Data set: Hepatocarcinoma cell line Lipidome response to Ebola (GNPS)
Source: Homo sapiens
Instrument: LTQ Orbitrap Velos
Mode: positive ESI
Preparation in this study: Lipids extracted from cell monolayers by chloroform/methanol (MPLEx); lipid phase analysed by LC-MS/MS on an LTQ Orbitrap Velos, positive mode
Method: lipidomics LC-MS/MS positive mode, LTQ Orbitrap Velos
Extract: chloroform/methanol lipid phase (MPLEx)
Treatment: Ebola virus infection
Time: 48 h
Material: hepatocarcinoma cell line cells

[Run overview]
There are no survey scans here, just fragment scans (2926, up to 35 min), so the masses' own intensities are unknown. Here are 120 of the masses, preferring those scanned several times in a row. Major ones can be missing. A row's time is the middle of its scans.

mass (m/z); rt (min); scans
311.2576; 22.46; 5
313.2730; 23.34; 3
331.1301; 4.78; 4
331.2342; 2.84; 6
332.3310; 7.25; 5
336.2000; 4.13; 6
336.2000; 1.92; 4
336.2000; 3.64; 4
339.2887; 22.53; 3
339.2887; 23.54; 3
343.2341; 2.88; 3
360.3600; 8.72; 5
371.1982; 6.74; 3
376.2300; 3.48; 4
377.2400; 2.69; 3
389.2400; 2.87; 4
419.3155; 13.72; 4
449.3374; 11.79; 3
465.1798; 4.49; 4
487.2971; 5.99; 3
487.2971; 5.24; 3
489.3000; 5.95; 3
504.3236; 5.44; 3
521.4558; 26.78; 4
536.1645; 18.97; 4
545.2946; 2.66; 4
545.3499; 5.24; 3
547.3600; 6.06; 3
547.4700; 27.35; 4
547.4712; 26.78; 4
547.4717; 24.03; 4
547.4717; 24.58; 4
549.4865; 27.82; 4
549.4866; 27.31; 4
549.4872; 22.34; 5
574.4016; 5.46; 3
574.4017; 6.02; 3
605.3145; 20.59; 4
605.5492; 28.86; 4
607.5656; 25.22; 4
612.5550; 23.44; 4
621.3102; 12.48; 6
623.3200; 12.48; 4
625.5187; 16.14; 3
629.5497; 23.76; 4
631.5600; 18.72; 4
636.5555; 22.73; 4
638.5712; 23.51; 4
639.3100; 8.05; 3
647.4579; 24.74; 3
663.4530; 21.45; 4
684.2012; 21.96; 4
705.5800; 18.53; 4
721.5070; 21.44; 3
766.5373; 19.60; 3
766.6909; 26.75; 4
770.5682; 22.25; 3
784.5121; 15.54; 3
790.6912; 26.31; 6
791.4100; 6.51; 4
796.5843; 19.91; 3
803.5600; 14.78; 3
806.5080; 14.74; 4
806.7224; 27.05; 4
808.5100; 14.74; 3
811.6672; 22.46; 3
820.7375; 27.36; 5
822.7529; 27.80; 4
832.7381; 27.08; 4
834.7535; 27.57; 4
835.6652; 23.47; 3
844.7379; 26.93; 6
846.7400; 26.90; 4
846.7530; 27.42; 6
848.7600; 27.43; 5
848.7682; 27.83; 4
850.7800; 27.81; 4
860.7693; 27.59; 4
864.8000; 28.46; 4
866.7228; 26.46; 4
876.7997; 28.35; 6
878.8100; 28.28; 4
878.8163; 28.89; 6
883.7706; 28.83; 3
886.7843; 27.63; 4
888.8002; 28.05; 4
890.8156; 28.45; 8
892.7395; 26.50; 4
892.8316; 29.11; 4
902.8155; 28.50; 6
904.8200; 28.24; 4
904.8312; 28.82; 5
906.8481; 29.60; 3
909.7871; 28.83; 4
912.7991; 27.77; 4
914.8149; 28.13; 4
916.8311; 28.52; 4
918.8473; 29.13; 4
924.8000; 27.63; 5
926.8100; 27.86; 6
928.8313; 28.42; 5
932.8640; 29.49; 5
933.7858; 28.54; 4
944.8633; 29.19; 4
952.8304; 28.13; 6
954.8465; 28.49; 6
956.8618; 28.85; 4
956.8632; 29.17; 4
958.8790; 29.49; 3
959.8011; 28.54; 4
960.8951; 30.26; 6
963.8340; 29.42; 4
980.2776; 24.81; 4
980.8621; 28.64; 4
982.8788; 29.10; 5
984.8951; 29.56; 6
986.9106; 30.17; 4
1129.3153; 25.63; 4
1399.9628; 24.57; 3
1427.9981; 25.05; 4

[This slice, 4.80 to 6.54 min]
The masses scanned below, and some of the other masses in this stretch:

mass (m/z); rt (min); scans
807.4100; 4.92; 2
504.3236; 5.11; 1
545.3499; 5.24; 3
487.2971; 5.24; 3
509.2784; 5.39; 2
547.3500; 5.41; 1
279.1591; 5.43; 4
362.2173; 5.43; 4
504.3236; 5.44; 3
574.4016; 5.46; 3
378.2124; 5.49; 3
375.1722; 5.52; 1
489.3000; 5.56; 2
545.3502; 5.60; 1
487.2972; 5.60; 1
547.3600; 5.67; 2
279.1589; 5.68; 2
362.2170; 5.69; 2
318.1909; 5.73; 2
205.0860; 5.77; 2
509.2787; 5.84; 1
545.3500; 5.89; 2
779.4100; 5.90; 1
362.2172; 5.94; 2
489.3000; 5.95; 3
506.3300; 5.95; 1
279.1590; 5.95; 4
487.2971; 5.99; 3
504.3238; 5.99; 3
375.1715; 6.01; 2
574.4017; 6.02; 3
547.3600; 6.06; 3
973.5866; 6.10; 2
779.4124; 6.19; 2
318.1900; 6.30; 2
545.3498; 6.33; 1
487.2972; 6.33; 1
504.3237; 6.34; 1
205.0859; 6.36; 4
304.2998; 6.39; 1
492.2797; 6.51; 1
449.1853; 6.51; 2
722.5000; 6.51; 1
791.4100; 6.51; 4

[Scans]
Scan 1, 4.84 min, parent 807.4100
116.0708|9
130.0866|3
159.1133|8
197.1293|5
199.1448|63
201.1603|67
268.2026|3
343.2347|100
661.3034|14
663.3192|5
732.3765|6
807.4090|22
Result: Low-mass fragments fit 159.1133 C7H15N2O2+, 116.0708 C5H10NO2+.

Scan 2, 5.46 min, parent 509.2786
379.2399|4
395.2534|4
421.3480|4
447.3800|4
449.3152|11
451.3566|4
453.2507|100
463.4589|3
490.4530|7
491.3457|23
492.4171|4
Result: Composition C29H43NaO4P+; not identified further. Another ion of the same compound would help confirm this.

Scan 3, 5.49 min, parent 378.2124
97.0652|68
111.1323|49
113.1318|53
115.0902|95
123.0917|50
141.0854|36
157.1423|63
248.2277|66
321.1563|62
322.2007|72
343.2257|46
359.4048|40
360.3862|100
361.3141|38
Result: Low-mass fragments fit 123.0917 C7H11N2+, 97.0652 C6H9O+.

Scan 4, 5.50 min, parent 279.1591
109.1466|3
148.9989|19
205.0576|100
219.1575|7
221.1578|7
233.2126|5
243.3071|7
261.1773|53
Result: Ion formula probably C16H23O4+. This scan alone may not settle the call. Some main peaks are unassigned, so the spectrum may be mixed.

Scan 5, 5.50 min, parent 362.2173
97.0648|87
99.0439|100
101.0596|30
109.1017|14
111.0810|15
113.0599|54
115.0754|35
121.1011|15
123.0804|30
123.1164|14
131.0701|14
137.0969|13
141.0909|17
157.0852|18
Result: Likely formula C17H28O7 ([M+NH4]+, ion C17H32NO7+). (p = 0.79).
Peaks:
- 97.0648 C6H9O+
- 99.0439 C5H7O2+
- 101.0596 C5H9O2+
- 109.1017 C8H13+
- 111.0810 C7H11O+
- 113.0599 C6H9O2+
- 115.0754 C6H11O2+
- 121.1011 C9H13+
- 123.0804 C8H11O+
- 123.1164 C9H15+
- 131.0701 C6H11O3+
- 137.0969 C9H13O+
- 141.0909 C8H13O2+
- 157.0852 C8H13O3+

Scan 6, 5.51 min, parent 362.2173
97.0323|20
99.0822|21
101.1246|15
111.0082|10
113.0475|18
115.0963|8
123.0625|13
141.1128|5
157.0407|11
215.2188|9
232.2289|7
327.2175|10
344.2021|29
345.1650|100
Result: Composition C17H32NO7+; not identified further. This scan alone may not settle the call. Some main peaks are unassigned, so the spectrum may be mixed.

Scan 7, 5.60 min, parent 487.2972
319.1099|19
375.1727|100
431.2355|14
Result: [M+H]+ of C29H43O4P; best candidate, uncertain: CC(C)(C)c1cc2c(c(C(C)(C)C)c1)OP(=O)(O)Oc1c(cc(C(C)(C)C)cc1C(C)(C)C)C2. (p = 0.54). Likely class: Organic phosphoric acids and derivatives.
Peaks:
- 319.1099 C17H20O4P+
- 375.1727 C21H28O4P+
- 431.2355 C25H36O4P+ (C4H8 lost)
Ranked candidates for C29H43O4P [M+H]+:
- CC(C)(C)c1cc2c(c(C(C)(C)C)c1)OP(=O)(O)Oc1c(cc(C(C)(C)C)cc1C(C)(C)C)C2 54%
- CC(C)(C)c1ccc2c(C(C)(C)C)c1Cc1c(C(C)(C)C)ccc(c1C(C)(C)C)OP(=O)(O)O2 4%
- COP1(=O)Oc2c(cc(C(C)(C)C)cc2C(C)(C)C)-c2cc(C(C)(C)C)cc(C(C)(C)C)c2O1 4%
- CC(C)(C)c1cc2c(c(C(C)(C)C)c1)Cc1c(cc(C(C)(C)C)cc1C(C)(C)C)OP(=O)(O)O2 4%
- other 34%

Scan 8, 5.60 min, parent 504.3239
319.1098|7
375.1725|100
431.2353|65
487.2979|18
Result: Ion formula probably C29H47NO4P+. (p = 0.59).
Peaks:
- 319.1098 C17H20O4P+
- 375.1725 C21H28O4P+
- 431.2353 C25H36O4P+ (C4H11N lost)
- 487.2979 C29H44O4P+ (NH3 lost)
Ranked candidates for C29H43O4P [M+NH4]+:
- CC(C)(C)c1cc2c(c(C(C)(C)C)c1)OP(=O)(O)Oc1c(cc(C(C)(C)C)cc1C(C)(C)C)C2 47%
- other 53%

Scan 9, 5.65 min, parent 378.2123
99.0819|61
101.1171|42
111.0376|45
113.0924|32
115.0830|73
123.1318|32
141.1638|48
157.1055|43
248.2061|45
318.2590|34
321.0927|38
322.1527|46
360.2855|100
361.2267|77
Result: Low-mass fragments fit 141.1638 C10H21+.

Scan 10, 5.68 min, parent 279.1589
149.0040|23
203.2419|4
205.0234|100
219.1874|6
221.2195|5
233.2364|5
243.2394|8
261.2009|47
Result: Ion formula probably C16H23O4+. This scan alone may not settle the call. Some main peaks are unassigned, so the spectrum may be mixed.

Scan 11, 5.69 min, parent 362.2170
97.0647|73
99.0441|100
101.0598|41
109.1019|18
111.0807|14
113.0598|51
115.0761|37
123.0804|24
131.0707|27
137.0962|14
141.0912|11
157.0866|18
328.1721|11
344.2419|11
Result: Likely formula C17H28O7 ([M+NH4]+, ion C17H32NO7+). (p = 0.78).
Peaks:
- 97.0647 C6H9O+
- 99.0441 C5H7O2+
- 101.0598 C5H9O2+
- 109.1019 C8H13+
- 111.0807 C7H11O+
- 113.0598 C6H9O2+
- 115.0761 C6H11O2+
- 123.0804 C8H11O+
- 131.0707 C6H11O3+
- 137.0962 C9H13O+
- 141.0912 C8H13O2+
- 157.0866 C8H13O3+

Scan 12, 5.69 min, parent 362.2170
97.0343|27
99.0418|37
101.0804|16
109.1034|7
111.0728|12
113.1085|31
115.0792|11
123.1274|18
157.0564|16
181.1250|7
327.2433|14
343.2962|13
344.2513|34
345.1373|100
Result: Composition C17H32NO7+; not identified further. This scan alone may not settle the call. Some main peaks are unassigned, so the spectrum may be mixed.

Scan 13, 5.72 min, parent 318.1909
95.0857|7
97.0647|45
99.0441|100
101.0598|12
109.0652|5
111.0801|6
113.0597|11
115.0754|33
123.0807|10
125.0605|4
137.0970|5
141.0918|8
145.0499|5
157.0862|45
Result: Likely formula C15H24O6 ([M+NH4]+, ion C15H28NO6+). (p = 0.88).
Peaks:
- 95.0857 C7H11+
- 97.0647 C6H9O+
- 99.0441 C5H7O2+
- 101.0598 C5H9O2+
- 109.0652 C7H9O+
- 111.0801 C7H11O+
- 113.0597 C6H9O2+
- 115.0754 C6H11O2+
- 123.0807 C8H11O+
- 125.0605 C7H9O2+
- 137.0970 C9H13O+
- 141.0918 C8H13O2+
- 145.0499 C6H9O4+
- 157.0862 C8H13O3+
Ranked candidates for C15H24O6 [M+NH4]+:
- CC=COC1C(C2COC(C)(C)O2)OC2OC(C)(C)OC21 11%
- other 89%

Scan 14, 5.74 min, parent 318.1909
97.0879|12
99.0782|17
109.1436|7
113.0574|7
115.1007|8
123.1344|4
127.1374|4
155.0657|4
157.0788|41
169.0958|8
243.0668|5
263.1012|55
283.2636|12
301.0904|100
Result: Composition C15H28NO6+; not identified further. This scan alone may not settle the call. Some main peaks are unassigned, so the spectrum may be mixed.

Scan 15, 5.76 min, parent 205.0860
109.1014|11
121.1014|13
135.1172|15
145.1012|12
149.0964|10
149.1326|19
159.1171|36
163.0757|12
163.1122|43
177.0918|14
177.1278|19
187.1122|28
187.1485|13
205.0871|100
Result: Ion formula probably C12H13O3+. Possibly formed in the source.

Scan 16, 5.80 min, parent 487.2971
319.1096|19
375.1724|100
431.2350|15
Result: [M+H]+ of C29H43O4P; best candidate, uncertain: CC(C)(C)c1cc2c(c(C(C)(C)C)c1)OP(=O)(O)Oc1c(cc(C(C)(C)C)cc1C(C)(C)C)C2. (p = 0.54). Likely class: Organic phosphoric acids and derivatives.
Peaks:
- 319.1096 C17H20O4P+
- 375.1724 C21H28O4P+
- 431.2350 C25H36O4P+ (C4H8 lost)
Ranked candidates for C29H43O4P [M+H]+:
- CC(C)(C)c1cc2c(c(C(C)(C)C)c1)OP(=O)(O)Oc1c(cc(C(C)(C)C)cc1C(C)(C)C)C2 54%
- CC(C)(C)c1ccc2c(C(C)(C)C)c1Cc1c(C(C)(C)C)ccc(c1C(C)(C)C)OP(=O)(O)O2 4%
- COP1(=O)Oc2c(cc(C(C)(C)C)cc2C(C)(C)C)-c2cc(C(C)(C)C)cc(C(C)(C)C)c2O1 4%
- CC(C)(C)c1cc2c(c(C(C)(C)C)c1)Cc1c(cc(C(C)(C)C)cc1C(C)(C)C)OP(=O)(O)O2 4%
- other 34%

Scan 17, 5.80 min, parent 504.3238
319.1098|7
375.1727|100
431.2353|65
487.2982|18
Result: Elutes with scan 16, and the two masses fit one molecule, C29H43O4P, as [M+H]+ there and [M+NH4]+ here. So this ion is probably C29H47NO4P+.
Peaks:
- 319.1098 C17H20O4P+
- 375.1727 C21H28O4P+
- 431.2353 C25H36O4P+ (C4H11N lost)
- 487.2982 C29H44O4P+ (NH3 lost)
Ranked candidates for C29H43O4P [M+NH4]+:
- CC(C)(C)c1cc2c(c(C(C)(C)C)c1)OP(=O)(O)Oc1c(cc(C(C)(C)C)cc1C(C)(C)C)C2 47%
- other 53%

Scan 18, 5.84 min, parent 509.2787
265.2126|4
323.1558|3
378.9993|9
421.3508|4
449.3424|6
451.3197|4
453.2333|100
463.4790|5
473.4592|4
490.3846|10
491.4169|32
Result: Composition C29H43NaO4P+; not identified further. Another ion of the same compound would help confirm this.

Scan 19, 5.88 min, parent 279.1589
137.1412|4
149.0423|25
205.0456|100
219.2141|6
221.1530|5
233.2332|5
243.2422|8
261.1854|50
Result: Composition C16H23O4+; not identified further. This scan alone may not settle the call. Some main peaks are unassigned, so the spectrum may be mixed.

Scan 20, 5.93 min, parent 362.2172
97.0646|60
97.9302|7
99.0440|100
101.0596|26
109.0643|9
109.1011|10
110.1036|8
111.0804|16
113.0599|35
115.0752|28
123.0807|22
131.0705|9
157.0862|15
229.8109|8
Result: Likely formula C17H28O7 ([M+NH4]+, ion C17H32NO7+). (p = 0.78).
Peaks:
- 97.0646 C6H9O+
- 99.0440 C5H7O2+
- 101.0596 C5H9O2+
- 109.0643 C7H9O+
- 109.1011 C8H13+
- 111.0804 C7H11O+
- 113.0599 C6H9O2+
- 115.0752 C6H11O2+
- 123.0807 C8H11O+
- 131.0705 C6H11O3+
- 157.0862 C8H13O3+

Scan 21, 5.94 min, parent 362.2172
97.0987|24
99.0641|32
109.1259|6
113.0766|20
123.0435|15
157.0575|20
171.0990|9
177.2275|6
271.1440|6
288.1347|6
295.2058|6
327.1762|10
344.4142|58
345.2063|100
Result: Composition C17H32NO7+; not identified further. This scan alone may not settle the call. Some main peaks are unassigned, so the spectrum may be mixed.

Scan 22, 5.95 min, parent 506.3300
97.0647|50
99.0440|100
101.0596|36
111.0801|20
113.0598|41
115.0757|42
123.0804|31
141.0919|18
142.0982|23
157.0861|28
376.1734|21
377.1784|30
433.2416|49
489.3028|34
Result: Low-mass fragments fit 157.0861 C8H13O3+, 142.0982 C6H12N3O+, 123.0804 C8H11O+, 115.0757 C6H11O2+, 113.0598 C6H9O2+, 111.0801 C7H11O+, 101.0596 C5H9O2+, 99.0440 C5H7O2+, 97.0647 C6H9O+. Tentative formulas, best first: C29H48NO4S+ 0.37.

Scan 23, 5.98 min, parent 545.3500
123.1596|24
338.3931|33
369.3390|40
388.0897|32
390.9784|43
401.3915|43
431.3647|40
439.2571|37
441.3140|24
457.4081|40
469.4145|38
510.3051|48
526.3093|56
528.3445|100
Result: Ion formula probably C31H50N2O4P+. Another ion of the same compound would help confirm this.

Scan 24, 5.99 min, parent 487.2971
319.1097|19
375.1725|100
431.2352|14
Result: [M+H]+ of C29H43O4P; best candidate, uncertain: CC(C)(C)c1cc2c(c(C(C)(C)C)c1)OP(=O)(O)Oc1c(cc(C(C)(C)C)cc1C(C)(C)C)C2. (p = 0.54). Likely class: Organic phosphoric acids and derivatives.
Peaks:
- 319.1097 C17H20O4P+
- 375.1725 C21H28O4P+
- 431.2352 C25H36O4P+ (C4H8 lost)
Ranked candidates for C29H43O4P [M+H]+:
- CC(C)(C)c1cc2c(c(C(C)(C)C)c1)OP(=O)(O)Oc1c(cc(C(C)(C)C)cc1C(C)(C)C)C2 54%
- CC(C)(C)c1ccc2c(C(C)(C)C)c1Cc1c(C(C)(C)C)ccc(c1C(C)(C)C)OP(=O)(O)O2 4%
- COP1(=O)Oc2c(cc(C(C)(C)C)cc2C(C)(C)C)-c2cc(C(C)(C)C)cc(C(C)(C)C)c2O1 4%
- CC(C)(C)c1cc2c(c(C(C)(C)C)c1)Cc1c(cc(C(C)(C)C)cc1C(C)(C)C)OP(=O)(O)O2 4%
- other 34%

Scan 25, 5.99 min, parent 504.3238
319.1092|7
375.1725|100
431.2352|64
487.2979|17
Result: Elutes with scan 16, and together they fit one molecule, C29H43O4P, as [M+H]+ there and [M+NH4]+ here. That would make the ion C29H47NO4P+.
Peaks:
- 319.1092 C17H20O4P+
- 375.1725 C21H28O4P+
- 431.2352 C25H36O4P+ (C4H11N lost)
- 487.2979 C29H44O4P+ (NH3 lost)
Ranked candidates for C29H43O4P [M+NH4]+:
- CC(C)(C)c1cc2c(c(C(C)(C)C)c1)OP(=O)(O)Oc1c(cc(C(C)(C)C)cc1C(C)(C)C)C2 47%
- other 53%

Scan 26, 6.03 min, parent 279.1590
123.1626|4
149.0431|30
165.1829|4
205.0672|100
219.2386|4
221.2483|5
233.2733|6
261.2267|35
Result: Composition C16H23O4+; not identified further. This scan alone may not settle the call. Some main peaks are unassigned, so the spectrum may be mixed.

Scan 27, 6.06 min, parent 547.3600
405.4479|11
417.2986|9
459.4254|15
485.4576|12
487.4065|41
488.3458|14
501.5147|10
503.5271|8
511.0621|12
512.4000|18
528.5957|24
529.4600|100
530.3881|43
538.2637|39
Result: Ion formula probably C30H52NaO7+. This scan alone may not settle the call. Some main peaks are unassigned, so the spectrum may be mixed.

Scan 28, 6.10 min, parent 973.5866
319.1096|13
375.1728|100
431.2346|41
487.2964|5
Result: Ion formula probably C58H87O8P2+. (p = 0.83).
Peaks:
- 319.1096 C17H20O4P+
- 375.1728 C21H28O4P+
- 431.2346 C25H36O4P+

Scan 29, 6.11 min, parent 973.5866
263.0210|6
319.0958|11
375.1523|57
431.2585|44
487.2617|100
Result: Ion formula probably C58H87O8P2+. This scan alone may not settle the call. (p = 0.82).
Peaks:
- 431.2585 C29H35O3+
- 487.2617 C28H40O5P+

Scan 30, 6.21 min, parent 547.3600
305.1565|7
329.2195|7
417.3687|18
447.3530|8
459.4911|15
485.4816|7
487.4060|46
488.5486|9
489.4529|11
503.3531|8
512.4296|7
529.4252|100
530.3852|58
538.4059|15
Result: Ion formula probably C30H52NaO7+. This scan alone may not settle the call. Some main peaks are unassigned, so the spectrum may be mixed.

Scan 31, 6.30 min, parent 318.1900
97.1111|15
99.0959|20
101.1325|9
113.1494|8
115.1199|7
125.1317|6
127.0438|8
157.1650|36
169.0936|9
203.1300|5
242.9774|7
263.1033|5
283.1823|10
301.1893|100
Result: Composition C15H28NO6+; not identified further. This scan alone may not settle the call. (p = 0.95).
Peaks:
- 101.1325 C7H17+
- 125.1317 C9H17+

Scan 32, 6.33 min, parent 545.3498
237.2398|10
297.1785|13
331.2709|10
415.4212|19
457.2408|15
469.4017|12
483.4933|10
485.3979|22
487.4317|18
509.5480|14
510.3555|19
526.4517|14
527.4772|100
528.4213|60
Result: Ion formula probably C31H50N2O4P+. Another ion of the same compound would help confirm this. Some main peaks are unassigned, so the spectrum may be mixed.

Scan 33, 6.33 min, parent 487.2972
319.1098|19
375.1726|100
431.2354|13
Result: [M+H]+ of C29H43O4P; best candidate, uncertain: CC(C)(C)c1cc2c(c(C(C)(C)C)c1)OP(=O)(O)Oc1c(cc(C(C)(C)C)cc1C(C)(C)C)C2. (p = 0.54). Likely class: Organic phosphoric acids and derivatives.
Peaks:
- 319.1098 C17H20O4P+
- 375.1726 C21H28O4P+
- 431.2354 C25H36O4P+ (C4H8 lost)
Ranked candidates for C29H43O4P [M+H]+:
- CC(C)(C)c1cc2c(c(C(C)(C)C)c1)OP(=O)(O)Oc1c(cc(C(C)(C)C)cc1C(C)(C)C)C2 54%
- CC(C)(C)c1ccc2c(C(C)(C)C)c1Cc1c(C(C)(C)C)ccc(c1C(C)(C)C)OP(=O)(O)O2 4%
- COP1(=O)Oc2c(cc(C(C)(C)C)cc2C(C)(C)C)-c2cc(C(C)(C)C)cc(C(C)(C)C)c2O1 4%
- CC(C)(C)c1cc2c(c(C(C)(C)C)c1)Cc1c(cc(C(C)(C)C)cc1C(C)(C)C)OP(=O)(O)O2 4%
- other 34%

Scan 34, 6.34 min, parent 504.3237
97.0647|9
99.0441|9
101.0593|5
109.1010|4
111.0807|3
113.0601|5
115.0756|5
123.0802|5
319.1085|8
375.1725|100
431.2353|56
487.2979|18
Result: Comes out with scan 33, and the two masses fit one molecule, C29H43O4P, as [M+H]+ there and [M+NH4]+ here. The ion is then C29H47NO4P+.
Peaks:
- 97.0647 C6H9O+
- 123.0802 C8H11O+
- 375.1725 C21H28O4P+
- 431.2353 C25H36O4P+ (C4H11N lost)
- 487.2979 C29H44O4P+ (NH3 lost)
Ranked candidates for C29H43O4P [M+NH4]+:
- CC(C)(C)c1cc2c(c(C(C)(C)C)c1)OP(=O)(O)Oc1c(cc(C(C)(C)C)cc1C(C)(C)C)C2 47%
- other 53%

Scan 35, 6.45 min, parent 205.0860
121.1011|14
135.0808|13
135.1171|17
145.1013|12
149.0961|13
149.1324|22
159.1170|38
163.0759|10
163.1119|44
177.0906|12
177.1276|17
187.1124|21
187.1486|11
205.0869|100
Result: Composition C12H13O3+; not identified further. This scan alone may not settle the call.

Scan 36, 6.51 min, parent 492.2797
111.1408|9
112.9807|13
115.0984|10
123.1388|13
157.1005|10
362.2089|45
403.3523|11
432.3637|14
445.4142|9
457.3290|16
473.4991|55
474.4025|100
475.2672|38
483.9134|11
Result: Composition C23H42NO10+; not identified further. This scan alone may not settle the call. Some main peaks are unassigned, so the spectrum may be mixed.

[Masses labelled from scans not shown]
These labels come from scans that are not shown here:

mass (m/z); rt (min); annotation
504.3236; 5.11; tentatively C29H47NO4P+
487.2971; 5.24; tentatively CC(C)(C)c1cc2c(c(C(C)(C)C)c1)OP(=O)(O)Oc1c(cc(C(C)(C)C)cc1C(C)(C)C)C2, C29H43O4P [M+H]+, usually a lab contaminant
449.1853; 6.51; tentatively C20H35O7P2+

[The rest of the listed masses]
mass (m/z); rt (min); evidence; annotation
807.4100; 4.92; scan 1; unassigned
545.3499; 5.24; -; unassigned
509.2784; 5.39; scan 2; probably C29H43NaO4P+
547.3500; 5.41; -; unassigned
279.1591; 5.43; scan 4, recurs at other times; tentatively C16H23O4+ (the spectrum may be mixed) (perhaps background, or a peak's tail)
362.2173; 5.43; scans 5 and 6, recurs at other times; probably C17H28O7 [M+NH4]+ (perhaps background, or a peak's tail)
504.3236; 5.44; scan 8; tentatively C29H47NO4P+
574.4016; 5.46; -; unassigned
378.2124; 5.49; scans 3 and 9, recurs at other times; unassigned (perhaps background, or a peak's tail)
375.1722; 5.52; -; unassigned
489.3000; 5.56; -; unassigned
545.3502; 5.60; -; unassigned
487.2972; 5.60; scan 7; tentatively CC(C)(C)c1cc2c(c(C(C)(C)C)c1)OP(=O)(O)Oc1c(cc(C(C)(C)C)cc1C(C)(C)C)C2, C29H43O4P [M+H]+, usually a lab contaminant
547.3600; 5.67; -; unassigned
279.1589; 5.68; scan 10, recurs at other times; tentatively C16H23O4+ (the spectrum may be mixed) (perhaps background, or a peak's tail)
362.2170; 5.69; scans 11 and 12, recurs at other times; probably C17H28O7 [M+NH4]+ (perhaps background, or a peak's tail)
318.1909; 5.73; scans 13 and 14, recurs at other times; probably C15H24O6 [M+NH4]+ (perhaps background, or a peak's tail)
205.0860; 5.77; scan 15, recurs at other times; tentatively C12H13O3+ (perhaps background, or a peak's tail)
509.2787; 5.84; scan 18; probably C29H43NaO4P+
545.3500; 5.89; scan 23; tentatively C31H50N2O4P+
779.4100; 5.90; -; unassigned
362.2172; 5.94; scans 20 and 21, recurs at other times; probably C17H28O7 [M+NH4]+ (perhaps background, or a peak's tail)
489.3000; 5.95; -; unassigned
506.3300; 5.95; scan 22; unassigned
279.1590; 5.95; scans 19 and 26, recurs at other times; probably C16H23O4+ (the spectrum may be mixed) (perhaps background, or a peak's tail)
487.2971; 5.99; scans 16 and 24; tentatively CC(C)(C)c1cc2c(c(C(C)(C)C)c1)OP(=O)(O)Oc1c(cc(C(C)(C)C)cc1C(C)(C)C)C2, C29H43O4P [M+H]+, usually a lab contaminant
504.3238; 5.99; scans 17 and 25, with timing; probably [M+NH4]+ of the molecule that gives 487.2971 (C29H43O4P), usually a lab contaminant
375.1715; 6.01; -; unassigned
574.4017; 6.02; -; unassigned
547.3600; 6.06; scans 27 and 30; tentatively C30H52NaO7+ (the spectrum may be mixed)
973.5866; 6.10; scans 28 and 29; tentatively C58H87O8P2+
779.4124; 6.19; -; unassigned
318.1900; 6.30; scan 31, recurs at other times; probably C15H28NO6+ (perhaps background, or a peak's tail)
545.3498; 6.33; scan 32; tentatively C31H50N2O4P+ (the spectrum may be mixed)
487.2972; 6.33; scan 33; tentatively CC(C)(C)c1cc2c(c(C(C)(C)C)c1)OP(=O)(O)Oc1c(cc(C(C)(C)C)cc1C(C)(C)C)C2, C29H43O4P [M+H]+, usually a lab contaminant
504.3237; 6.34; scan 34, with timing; probably [M+NH4]+ of the molecule that gives 487.2972 (C29H43O4P), usually a lab contaminant
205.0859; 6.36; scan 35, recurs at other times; probably C12H13O3+ (perhaps background, or a peak's tail)
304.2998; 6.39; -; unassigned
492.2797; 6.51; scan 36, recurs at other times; probably C23H42NO10+ (the spectrum may be mixed) (perhaps background, or a peak's tail)
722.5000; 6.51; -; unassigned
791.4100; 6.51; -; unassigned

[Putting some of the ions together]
- At 5.99 min, 2 masses probably come from one molecule, tentatively CC(C)(C)c1cc2c(c(C(C)(C)C)c1)OP(=O)(O)Oc1c(cc(C(C)(C)C)cc1C(C)(C)C)C2 (C29H43O4P), usually a lab contaminant: 487.2971 [M+H]+ and 504.3238 [M+NH4]+.
- At 6.33 min, 2 masses probably come from one molecule, tentatively CC(C)(C)c1cc2c(c(C(C)(C)C)c1)OP(=O)(O)Oc1c(cc(C(C)(C)C)cc1C(C)(C)C)C2 (C29H43O4P), usually a lab contaminant: 487.2972 [M+H]+ and 504.3237 [M+NH4]+.